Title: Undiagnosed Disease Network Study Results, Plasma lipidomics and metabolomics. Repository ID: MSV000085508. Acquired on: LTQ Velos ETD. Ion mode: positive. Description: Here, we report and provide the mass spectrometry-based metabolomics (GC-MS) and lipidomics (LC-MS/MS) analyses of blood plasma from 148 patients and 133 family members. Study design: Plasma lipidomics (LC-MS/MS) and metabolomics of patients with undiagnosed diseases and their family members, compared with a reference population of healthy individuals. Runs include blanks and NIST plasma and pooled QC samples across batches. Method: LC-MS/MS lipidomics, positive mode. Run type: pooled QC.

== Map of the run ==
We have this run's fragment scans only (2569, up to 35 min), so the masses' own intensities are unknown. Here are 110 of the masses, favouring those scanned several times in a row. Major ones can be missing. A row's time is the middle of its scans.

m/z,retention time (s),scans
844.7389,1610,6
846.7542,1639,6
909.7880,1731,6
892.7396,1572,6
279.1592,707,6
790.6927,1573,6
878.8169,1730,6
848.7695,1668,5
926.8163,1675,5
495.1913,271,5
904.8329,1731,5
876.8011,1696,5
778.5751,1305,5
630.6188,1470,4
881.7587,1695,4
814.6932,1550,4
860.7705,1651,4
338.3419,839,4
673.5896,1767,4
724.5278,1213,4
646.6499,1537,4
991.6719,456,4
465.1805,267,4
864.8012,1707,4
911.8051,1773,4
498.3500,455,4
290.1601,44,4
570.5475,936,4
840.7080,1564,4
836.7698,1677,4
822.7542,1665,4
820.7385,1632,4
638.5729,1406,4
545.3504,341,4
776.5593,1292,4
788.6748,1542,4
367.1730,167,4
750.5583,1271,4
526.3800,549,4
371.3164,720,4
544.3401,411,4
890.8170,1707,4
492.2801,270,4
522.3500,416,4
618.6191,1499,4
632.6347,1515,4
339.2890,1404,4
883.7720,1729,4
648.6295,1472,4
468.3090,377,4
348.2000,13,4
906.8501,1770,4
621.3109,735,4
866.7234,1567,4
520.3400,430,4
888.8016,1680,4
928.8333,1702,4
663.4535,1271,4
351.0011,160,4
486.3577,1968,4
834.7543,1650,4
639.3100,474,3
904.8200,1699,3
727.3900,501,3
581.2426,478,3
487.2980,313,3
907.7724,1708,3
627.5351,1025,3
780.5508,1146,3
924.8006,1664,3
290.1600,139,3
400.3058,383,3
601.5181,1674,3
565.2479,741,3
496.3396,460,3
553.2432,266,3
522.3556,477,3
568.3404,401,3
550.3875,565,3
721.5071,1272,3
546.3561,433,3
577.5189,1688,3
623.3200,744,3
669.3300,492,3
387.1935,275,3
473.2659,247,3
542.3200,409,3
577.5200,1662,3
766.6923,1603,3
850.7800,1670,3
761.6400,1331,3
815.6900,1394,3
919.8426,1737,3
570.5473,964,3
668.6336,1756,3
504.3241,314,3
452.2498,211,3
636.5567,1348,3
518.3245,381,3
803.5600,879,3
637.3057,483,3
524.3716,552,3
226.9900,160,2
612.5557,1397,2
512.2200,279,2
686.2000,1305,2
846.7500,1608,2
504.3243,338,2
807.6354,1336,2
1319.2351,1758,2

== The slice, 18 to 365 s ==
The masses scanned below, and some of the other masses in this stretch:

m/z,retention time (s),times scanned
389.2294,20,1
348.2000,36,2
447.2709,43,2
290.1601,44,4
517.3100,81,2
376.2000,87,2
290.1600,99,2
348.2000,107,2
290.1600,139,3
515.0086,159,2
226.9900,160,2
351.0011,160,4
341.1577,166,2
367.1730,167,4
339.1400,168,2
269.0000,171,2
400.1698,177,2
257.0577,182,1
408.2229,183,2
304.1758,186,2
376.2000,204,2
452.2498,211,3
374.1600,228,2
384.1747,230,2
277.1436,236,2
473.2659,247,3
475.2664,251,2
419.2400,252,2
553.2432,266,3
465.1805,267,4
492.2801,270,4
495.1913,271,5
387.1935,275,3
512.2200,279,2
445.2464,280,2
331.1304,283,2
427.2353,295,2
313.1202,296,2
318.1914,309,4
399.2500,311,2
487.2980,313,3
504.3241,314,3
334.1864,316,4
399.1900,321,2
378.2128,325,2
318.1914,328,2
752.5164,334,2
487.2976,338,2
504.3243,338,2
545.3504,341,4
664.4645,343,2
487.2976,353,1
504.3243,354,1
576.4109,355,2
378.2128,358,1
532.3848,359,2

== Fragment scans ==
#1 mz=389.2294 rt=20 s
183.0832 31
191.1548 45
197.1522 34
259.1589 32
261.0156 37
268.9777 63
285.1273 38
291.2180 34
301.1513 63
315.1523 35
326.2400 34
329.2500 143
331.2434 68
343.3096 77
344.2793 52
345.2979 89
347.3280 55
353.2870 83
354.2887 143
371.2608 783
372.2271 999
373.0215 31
Ion formula probably C21H34NaO5+.

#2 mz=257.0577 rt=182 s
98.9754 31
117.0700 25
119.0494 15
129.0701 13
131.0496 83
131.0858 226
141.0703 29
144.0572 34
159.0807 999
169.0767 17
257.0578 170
Losses from the precursor: H3PO4 to 159.0807. Ranked ion formulas (unconfirmed): C11H14O5P+, score 0.57; C12H14ClO4+, score 0.30; C13H14KO3+, score 0.13. If right, neutral C11H13O5P, [M+H]+. Assuming C11H14O5P+: fragment formulas: 159.0807 C11H11O+, 131.0858 C10H11+, 131.0496 C9H7O+.

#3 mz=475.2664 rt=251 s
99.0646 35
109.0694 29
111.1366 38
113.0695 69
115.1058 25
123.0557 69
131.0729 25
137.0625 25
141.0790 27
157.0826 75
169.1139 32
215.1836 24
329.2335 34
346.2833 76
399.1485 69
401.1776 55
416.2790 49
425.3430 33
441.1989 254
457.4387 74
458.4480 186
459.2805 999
Ion formula probably C25H40NaO7+. Some main peaks are unassigned, so the spectrum may be mixed.

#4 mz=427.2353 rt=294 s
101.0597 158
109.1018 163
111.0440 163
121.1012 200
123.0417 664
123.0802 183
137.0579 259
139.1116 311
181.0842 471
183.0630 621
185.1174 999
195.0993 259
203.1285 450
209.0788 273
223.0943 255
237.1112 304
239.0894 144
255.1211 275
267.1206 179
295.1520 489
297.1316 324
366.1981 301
Fragments with one fitting formula: 121.1012 C9H13+, 109.1018 C8H13+, 101.0597 C5H9O2+.

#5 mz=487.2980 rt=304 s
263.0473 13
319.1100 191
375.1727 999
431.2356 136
Tentatively CC(C)(C)c1cc2c(c(C(C)(C)C)c1)OP(=O)(O)Oc1c(cc(C(C)(C)C)cc1C(C)(C)C)C2 (C29H43O4P, [M+H]+).
Structure candidates for C29H43O4P [M+H]+, most likely first: CC(C)(C)c1cc2c(c(C(C)(C)C)c1)OP(=O)(O)Oc1c(cc(C(C)(C)C)cc1C(C)(C)C)C2, p=0.54; CC(C)(C)c1ccc2c(C(C)(C)C)c1Cc1c(C(C)(C)C)ccc(c1C(C)(C)C)OP(=O)(O)O2, p=0.04; COP1(=O)Oc2c(cc(C(C)(C)C)cc2C(C)(C)C)-c2cc(C(C)(C)C)cc(C(C)(C)C)c2O1, p=0.04; CC(C)(C)c1cc2c(c(C(C)(C)C)c1)Cc1c(cc(C(C)(C)C)cc1C(C)(C)C)OP(=O)(O)O2, p=0.04; other, p=0.34
Peak formulas, by exact mass: 319.1100 C17H20O4P+; 375.1727 C21H28O4P+; 431.2356 C25H36O4P+

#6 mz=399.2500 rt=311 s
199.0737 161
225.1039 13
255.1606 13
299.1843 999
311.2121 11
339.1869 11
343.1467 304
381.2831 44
Ion formula C18H40O7P+; adduct and structure open. This scan alone may not settle the call.

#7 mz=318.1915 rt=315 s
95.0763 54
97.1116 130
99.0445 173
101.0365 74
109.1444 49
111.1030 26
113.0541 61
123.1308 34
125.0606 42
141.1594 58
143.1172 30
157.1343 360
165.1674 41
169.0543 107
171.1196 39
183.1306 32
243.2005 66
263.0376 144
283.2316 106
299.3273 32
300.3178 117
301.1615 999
Ion formula C15H28NO6+; adduct and structure open. This scan alone may not settle the call.

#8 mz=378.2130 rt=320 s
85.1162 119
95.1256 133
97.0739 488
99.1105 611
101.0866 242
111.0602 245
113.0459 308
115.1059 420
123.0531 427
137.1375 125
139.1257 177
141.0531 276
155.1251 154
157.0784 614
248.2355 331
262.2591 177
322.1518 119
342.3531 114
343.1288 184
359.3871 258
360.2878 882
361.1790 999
Losses from the precursor: C4H8 to 322.1518.

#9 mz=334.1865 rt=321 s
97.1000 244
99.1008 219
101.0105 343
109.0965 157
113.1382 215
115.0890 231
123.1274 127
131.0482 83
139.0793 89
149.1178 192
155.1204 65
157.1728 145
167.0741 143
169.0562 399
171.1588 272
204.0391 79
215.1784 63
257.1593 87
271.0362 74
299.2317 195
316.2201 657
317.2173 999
Ion formula C15H28NO7+; adduct and structure open. This scan alone may not settle the call. Some main peaks are unassigned, so the spectrum may be mixed.

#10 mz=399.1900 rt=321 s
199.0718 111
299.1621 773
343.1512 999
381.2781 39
Ion formula probably C22H27N2O5+. This scan alone may not settle the call.

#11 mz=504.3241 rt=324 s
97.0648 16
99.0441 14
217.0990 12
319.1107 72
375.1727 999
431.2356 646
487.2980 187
This mass peaks at the same time as that of scan 5, and the two masses fit one molecule, C29H43O4P, as [M+H]+ there and [M+NH4]+ here. That would make the ion C29H47NO4P+.
Structure candidates for C29H43O4P [M+NH4]+, most likely first: CC(C)(C)c1cc2c(c(C(C)(C)C)c1)OP(=O)(O)Oc1c(cc(C(C)(C)C)cc1C(C)(C)C)C2, p=0.47; other, p=0.53
Peak formulas, by exact mass: 319.1107 C17H20O4P+; 375.1727 C21H28O4P+; 431.2356 C25H36O4P+; 487.2980 C29H44O4P+

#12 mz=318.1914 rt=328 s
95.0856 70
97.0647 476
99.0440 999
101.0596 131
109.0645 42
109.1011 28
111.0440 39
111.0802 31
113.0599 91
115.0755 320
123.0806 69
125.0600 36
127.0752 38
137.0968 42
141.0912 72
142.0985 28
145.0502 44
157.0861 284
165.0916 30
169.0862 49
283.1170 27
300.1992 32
Ion C15H28NO6+, likely [M+NH4]+ of C15H24O6; structure open.
Structure candidates for C15H24O6 [M+NH4]+, most likely first: CC=COC1C(C2COC(C)(C)O2)OC2OC(C)(C)OC21, p=0.11; other, p=0.89
Peak formulas, by exact mass: 95.0856 C7H11+; 97.0647 C6H9O+; 99.0440 C5H7O2+; 101.0596 C5H9O2+; 109.0645 C7H9O+; 113.0599 C6H9O2+; 115.0755 C6H11O2+; 123.0806 C8H11O+; 137.0968 C9H13O+; 141.0912 C8H13O2+; 145.0502 C6H9O4+; 157.0861 C8H13O3+; 169.0862 C9H13O3+

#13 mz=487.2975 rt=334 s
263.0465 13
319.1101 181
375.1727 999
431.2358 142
Tentatively CC(C)(C)c1cc2c(c(C(C)(C)C)c1)OP(=O)(O)Oc1c(cc(C(C)(C)C)cc1C(C)(C)C)C2 (C29H43O4P, [M+H]+). Likely class: Organic phosphoric acids and derivatives.
Structure candidates for C29H43O4P [M+H]+, most likely first: CC(C)(C)c1cc2c(c(C(C)(C)C)c1)OP(=O)(O)Oc1c(cc(C(C)(C)C)cc1C(C)(C)C)C2, p=0.54; CC(C)(C)c1ccc2c(C(C)(C)C)c1Cc1c(C(C)(C)C)ccc(c1C(C)(C)C)OP(=O)(O)O2, p=0.04; COP1(=O)Oc2c(cc(C(C)(C)C)cc2C(C)(C)C)-c2cc(C(C)(C)C)cc(C(C)(C)C)c2O1, p=0.04; CC(C)(C)c1cc2c(c(C(C)(C)C)c1)Cc1c(cc(C(C)(C)C)cc1C(C)(C)C)OP(=O)(O)O2, p=0.04; other, p=0.34
Peak formulas, by exact mass: 319.1101 C17H20O4P+; 375.1727 C21H28O4P+; 431.2358 C25H36O4P+

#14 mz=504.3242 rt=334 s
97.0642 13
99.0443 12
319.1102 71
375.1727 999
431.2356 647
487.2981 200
Comes out with scan 13, and together they fit one molecule, C29H43O4P, as [M+H]+ there and [M+NH4]+ here. That would make the ion C29H47NO4P+.
Structure candidates for C29H43O4P [M+NH4]+, most likely first: CC(C)(C)c1cc2c(c(C(C)(C)C)c1)OP(=O)(O)Oc1c(cc(C(C)(C)C)cc1C(C)(C)C)C2, p=0.47; other, p=0.53
Peak formulas, by exact mass: 319.1102 C17H20O4P+; 375.1727 C21H28O4P+; 431.2356 C25H36O4P+; 487.2981 C29H44O4P+

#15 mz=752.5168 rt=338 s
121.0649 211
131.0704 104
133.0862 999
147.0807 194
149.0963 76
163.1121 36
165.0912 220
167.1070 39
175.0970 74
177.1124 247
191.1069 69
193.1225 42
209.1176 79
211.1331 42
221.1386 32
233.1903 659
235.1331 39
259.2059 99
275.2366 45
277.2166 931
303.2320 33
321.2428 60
[M+NH4]+ of C38H70O13; a weak lead is CC(C)(C)CC(C)(C)c1ccc(OCCOCCOCCOCCOCCOCCOCCOCCOCCOCCOCCOCCO)cc1 or something close to it.
Structure candidates for C38H70O13 [M+NH4]+, most likely first: CC(C)(C)CC(C)(C)c1ccc(OCCOCCOCCOCCOCCOCCOCCOCCOCCOCCOCCOCCO)cc1, p=0.42; CCCCCCCCc1ccc(OCCOCCOCCOCCOCCOCCOCCOCCOCCOCCOCCOCCO)cc1, p=0.17; other, p=0.41
Peak formulas, by exact mass: 121.0649 C8H9O+; 131.0704 C6H11O3+; 133.0862 C6H13O3+; 147.0807 C10H11O+; 149.0963 C10H13O+; 165.0912 C10H13O2+; 175.0970 C8H15O4+; 177.1124 C8H17O4+; 191.1069 C12H15O2+; 193.1225 C12H17O2+; 209.1176 C12H17O3+; 211.1331 C12H19O3+; 233.1903 C16H25O+; 259.2059 C18H27O+; 275.2366 C19H31O+; 277.2166 C18H29O2+; 321.2428 C20H33O3+

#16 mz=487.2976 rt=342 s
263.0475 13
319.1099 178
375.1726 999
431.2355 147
Tentatively CC(C)(C)c1cc2c(c(C(C)(C)C)c1)OP(=O)(O)Oc1c(cc(C(C)(C)C)cc1C(C)(C)C)C2 (C29H43O4P, [M+H]+).
Structure candidates for C29H43O4P [M+H]+, most likely first: CC(C)(C)c1cc2c(c(C(C)(C)C)c1)OP(=O)(O)Oc1c(cc(C(C)(C)C)cc1C(C)(C)C)C2, p=0.54; CC(C)(C)c1ccc2c(C(C)(C)C)c1Cc1c(C(C)(C)C)ccc(c1C(C)(C)C)OP(=O)(O)O2, p=0.04; COP1(=O)Oc2c(cc(C(C)(C)C)cc2C(C)(C)C)-c2cc(C(C)(C)C)cc(C(C)(C)C)c2O1, p=0.04; CC(C)(C)c1cc2c(c(C(C)(C)C)c1)Cc1c(cc(C(C)(C)C)cc1C(C)(C)C)OP(=O)(O)O2, p=0.04; other, p=0.34
Peak formulas, by exact mass: 319.1099 C17H20O4P+; 375.1726 C21H28O4P+; 431.2355 C25H36O4P+

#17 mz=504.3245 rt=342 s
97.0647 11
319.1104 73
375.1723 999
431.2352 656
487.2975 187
Comes out with scan 13, and the two masses fit one molecule, C29H43O4P, as [M+H]+ there and [M+NH4]+ here. The ion is then C29H47NO4P+.
Structure candidates for C29H43O4P [M+NH4]+, most likely first: CC(C)(C)c1cc2c(c(C(C)(C)C)c1)OP(=O)(O)Oc1c(cc(C(C)(C)C)cc1C(C)(C)C)C2, p=0.47; other, p=0.53
Peak formulas, by exact mass: 319.1104 C17H20O4P+; 375.1723 C21H28O4P+; 431.2352 C25H36O4P+; 487.2975 C29H44O4P+

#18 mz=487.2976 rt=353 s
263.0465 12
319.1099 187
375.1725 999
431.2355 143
Tentatively CC(C)(C)c1cc2c(c(C(C)(C)C)c1)OP(=O)(O)Oc1c(cc(C(C)(C)C)cc1C(C)(C)C)C2 (C29H43O4P, [M+H]+).
Structure candidates for C29H43O4P [M+H]+, most likely first: CC(C)(C)c1cc2c(c(C(C)(C)C)c1)OP(=O)(O)Oc1c(cc(C(C)(C)C)cc1C(C)(C)C)C2, p=0.54; CC(C)(C)c1ccc2c(C(C)(C)C)c1Cc1c(C(C)(C)C)ccc(c1C(C)(C)C)OP(=O)(O)O2, p=0.04; COP1(=O)Oc2c(cc(C(C)(C)C)cc2C(C)(C)C)-c2cc(C(C)(C)C)cc(C(C)(C)C)c2O1, p=0.04; CC(C)(C)c1cc2c(c(C(C)(C)C)c1)Cc1c(cc(C(C)(C)C)cc1C(C)(C)C)OP(=O)(O)O2, p=0.04; other, p=0.34
Peak formulas, by exact mass: 319.1099 C17H20O4P+; 375.1725 C21H28O4P+; 431.2355 C25H36O4P+

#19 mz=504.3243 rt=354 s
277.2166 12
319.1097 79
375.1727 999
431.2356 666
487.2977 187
Appears at about the same time as scan 18, and together they fit one molecule, C29H43O4P, as [M+H]+ there and [M+NH4]+ here. That would make the ion C29H47NO4P+.
Structure candidates for C29H43O4P [M+NH4]+, most likely first: CC(C)(C)c1cc2c(c(C(C)(C)C)c1)OP(=O)(O)Oc1c(cc(C(C)(C)C)cc1C(C)(C)C)C2, p=0.47; other, p=0.53
Peak formulas, by exact mass: 319.1097 C17H20O4P+; 375.1727 C21H28O4P+; 431.2356 C25H36O4P+; 487.2977 C29H44O4P+

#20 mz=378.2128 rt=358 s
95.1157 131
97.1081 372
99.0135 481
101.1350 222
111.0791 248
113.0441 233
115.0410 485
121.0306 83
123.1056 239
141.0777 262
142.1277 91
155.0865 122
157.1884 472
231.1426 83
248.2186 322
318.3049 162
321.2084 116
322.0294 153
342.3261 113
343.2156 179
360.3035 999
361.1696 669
Fragments with one fitting formula: 155.0865 C12H11+.

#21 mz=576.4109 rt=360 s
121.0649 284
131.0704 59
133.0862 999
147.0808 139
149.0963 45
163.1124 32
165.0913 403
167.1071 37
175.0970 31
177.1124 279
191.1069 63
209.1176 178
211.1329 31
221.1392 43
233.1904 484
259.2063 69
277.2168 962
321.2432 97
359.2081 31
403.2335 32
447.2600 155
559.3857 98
Tentatively Anapoe-X-114, CC(C)(C)CC(C)(C)c1ccc(OCCOCCOCCOCCOCCOCCOCCOCCO)cc1 (C30H54O9, [M+NH4]+).
Structure candidates for C30H54O9 [M+NH4]+, most likely first: Anapoe-X-114, CC(C)(C)CC(C)(C)c1ccc(OCCOCCOCCOCCOCCOCCOCCOCCO)cc1, p=0.61; other, p=0.39
Peak formulas, by exact mass: 121.0649 C8H9O+; 131.0704 C6H11O3+; 133.0862 C6H13O3+; 147.0808 C10H11O+; 149.0963 C10H13O+; 165.0913 C10H13O2+; 177.1124 C8H17O4+; 191.1069 C12H15O2+; 209.1176 C12H17O3+; 221.1392 C10H21O5+; 233.1904 C16H25O+; 259.2063 C18H27O+; 277.2168 C18H29O2+; 447.2600 C22H39O9+; 559.3857 C30H55O9+

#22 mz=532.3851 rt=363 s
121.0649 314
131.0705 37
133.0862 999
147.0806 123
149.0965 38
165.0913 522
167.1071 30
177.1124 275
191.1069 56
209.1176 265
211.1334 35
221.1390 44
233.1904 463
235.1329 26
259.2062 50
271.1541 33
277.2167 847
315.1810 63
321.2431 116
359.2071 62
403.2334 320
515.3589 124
[M+NH4]+ of C28H50O8, probably CC(C)(C)CC(C)(C)c1ccc(OCCOCCOCCOCCOCCOCCOCCO)cc1.
Structure candidates for C28H50O8 [M+NH4]+, most likely first: CC(C)(C)CC(C)(C)c1ccc(OCCOCCOCCOCCOCCOCCOCCO)cc1, p=0.74; other, p=0.26
Peak formulas, by exact mass: 121.0649 C8H9O+; 147.0806 C10H11O+; 165.0913 C10H13O2+; 191.1069 C12H15O2+; 209.1176 C12H17O3+; 233.1904 C16H25O+; 259.2062 C18H27O+; 277.2167 C18H29O2+; 315.1810 C16H27O6+; 359.2071 C18H31O7+; 403.2334 C20H35O8+; 515.3589 C28H51O8+

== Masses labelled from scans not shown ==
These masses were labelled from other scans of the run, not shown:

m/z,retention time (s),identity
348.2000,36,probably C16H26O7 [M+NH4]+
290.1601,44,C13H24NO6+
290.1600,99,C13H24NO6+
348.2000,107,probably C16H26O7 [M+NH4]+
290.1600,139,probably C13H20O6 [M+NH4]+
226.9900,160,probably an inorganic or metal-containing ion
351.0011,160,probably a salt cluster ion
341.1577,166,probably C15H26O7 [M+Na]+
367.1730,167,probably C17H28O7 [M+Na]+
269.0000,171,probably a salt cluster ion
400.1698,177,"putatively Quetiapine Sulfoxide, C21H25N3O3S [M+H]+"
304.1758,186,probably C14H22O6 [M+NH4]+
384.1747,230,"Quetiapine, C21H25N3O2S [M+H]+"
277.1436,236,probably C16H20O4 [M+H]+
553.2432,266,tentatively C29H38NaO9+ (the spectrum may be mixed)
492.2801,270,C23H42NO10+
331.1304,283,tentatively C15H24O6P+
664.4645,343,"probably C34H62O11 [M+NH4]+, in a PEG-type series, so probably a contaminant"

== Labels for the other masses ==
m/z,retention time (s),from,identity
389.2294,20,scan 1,tentatively C21H34NaO5+
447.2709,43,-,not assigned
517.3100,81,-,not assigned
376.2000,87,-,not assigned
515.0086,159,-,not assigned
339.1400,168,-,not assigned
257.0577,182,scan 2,not assigned
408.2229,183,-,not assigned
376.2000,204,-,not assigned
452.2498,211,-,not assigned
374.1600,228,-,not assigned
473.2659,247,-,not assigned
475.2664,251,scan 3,tentatively C25H40NaO7+ (the spectrum may be mixed)
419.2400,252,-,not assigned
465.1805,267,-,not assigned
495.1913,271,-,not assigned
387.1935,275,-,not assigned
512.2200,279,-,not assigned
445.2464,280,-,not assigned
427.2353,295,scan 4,not assigned
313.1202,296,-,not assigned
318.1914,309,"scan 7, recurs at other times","probably C15H28NO6+ (perhaps background, or a peak's tail)"
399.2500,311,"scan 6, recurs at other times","probably C18H40O7P+ (perhaps background, or a peak's tail)"
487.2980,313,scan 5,"tentatively CC(C)(C)c1cc2c(c(C(C)(C)C)c1)OP(=O)(O)Oc1c(cc(C(C)(C)C)cc1C(C)(C)C)C2, C29H43O4P [M+H]+, usually a lab contaminant"
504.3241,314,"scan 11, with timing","probably [M+NH4]+ of the molecule that gives 487.2980 (C29H43O4P), usually a lab contaminant"
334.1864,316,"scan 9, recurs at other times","probably C15H28NO7+ (the spectrum may be mixed) (perhaps background, or a peak's tail)"
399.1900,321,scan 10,tentatively C22H27N2O5+
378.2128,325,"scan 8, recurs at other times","not assigned (perhaps background, or a peak's tail)"
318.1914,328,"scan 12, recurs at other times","probably C15H24O6 [M+NH4]+ (perhaps background, or a peak's tail)"
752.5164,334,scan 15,"tentatively CC(C)(C)CC(C)(C)c1ccc(OCCOCCOCCOCCOCCOCCOCCOCCOCCOCCOCCOCCO)cc1 or an isomer, C38H70O13 [M+NH4]+, usually a lab contaminant"
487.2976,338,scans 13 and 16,"tentatively CC(C)(C)c1cc2c(c(C(C)(C)C)c1)OP(=O)(O)Oc1c(cc(C(C)(C)C)cc1C(C)(C)C)C2, C29H43O4P [M+H]+, usually a lab contaminant"
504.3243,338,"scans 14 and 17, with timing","probably [M+NH4]+ of the molecule that gives 487.2976 (C29H43O4P), usually a lab contaminant"
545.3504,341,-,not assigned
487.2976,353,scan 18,"tentatively CC(C)(C)c1cc2c(c(C(C)(C)C)c1)OP(=O)(O)Oc1c(cc(C(C)(C)C)cc1C(C)(C)C)C2, C29H43O4P [M+H]+, usually a lab contaminant"
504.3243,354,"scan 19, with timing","probably [M+NH4]+ of the molecule that gives 487.2976 (C29H43O4P), usually a lab contaminant"
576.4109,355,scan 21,"tentatively Anapoe-X-114, C30H54O9 [M+NH4]+, usually a lab contaminant"
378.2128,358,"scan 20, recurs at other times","not assigned (perhaps background, or a peak's tail)"
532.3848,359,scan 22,"likely CC(C)(C)CC(C)(C)c1ccc(OCCOCCOCCOCCOCCOCCOCCO)cc1, C28H50O8 [M+NH4]+, usually a lab contaminant"

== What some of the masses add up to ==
- At 313 s, 2 masses probably come from one molecule, tentatively CC(C)(C)c1cc2c(c(C(C)(C)C)c1)OP(=O)(O)Oc1c(cc(C(C)(C)C)cc1C(C)(C)C)C2 (C29H43O4P), usually a lab contaminant: 487.2980 [M+H]+ and 504.3241 [M+NH4]+.
- At 338 s, 2 masses probably come from one molecule, tentatively CC(C)(C)c1cc2c(c(C(C)(C)C)c1)OP(=O)(O)Oc1c(cc(C(C)(C)C)cc1C(C)(C)C)C2 (C29H43O4P), usually a lab contaminant: 487.2976 [M+H]+ and 504.3243 [M+NH4]+.
- At 353 s, 2 masses probably come from one molecule, tentatively CC(C)(C)c1cc2c(c(C(C)(C)C)c1)OP(=O)(O)Oc1c(cc(C(C)(C)C)cc1C(C)(C)C)C2 (C29H43O4P), usually a lab contaminant: 487.2976 [M+H]+ and 504.3243 [M+NH4]+.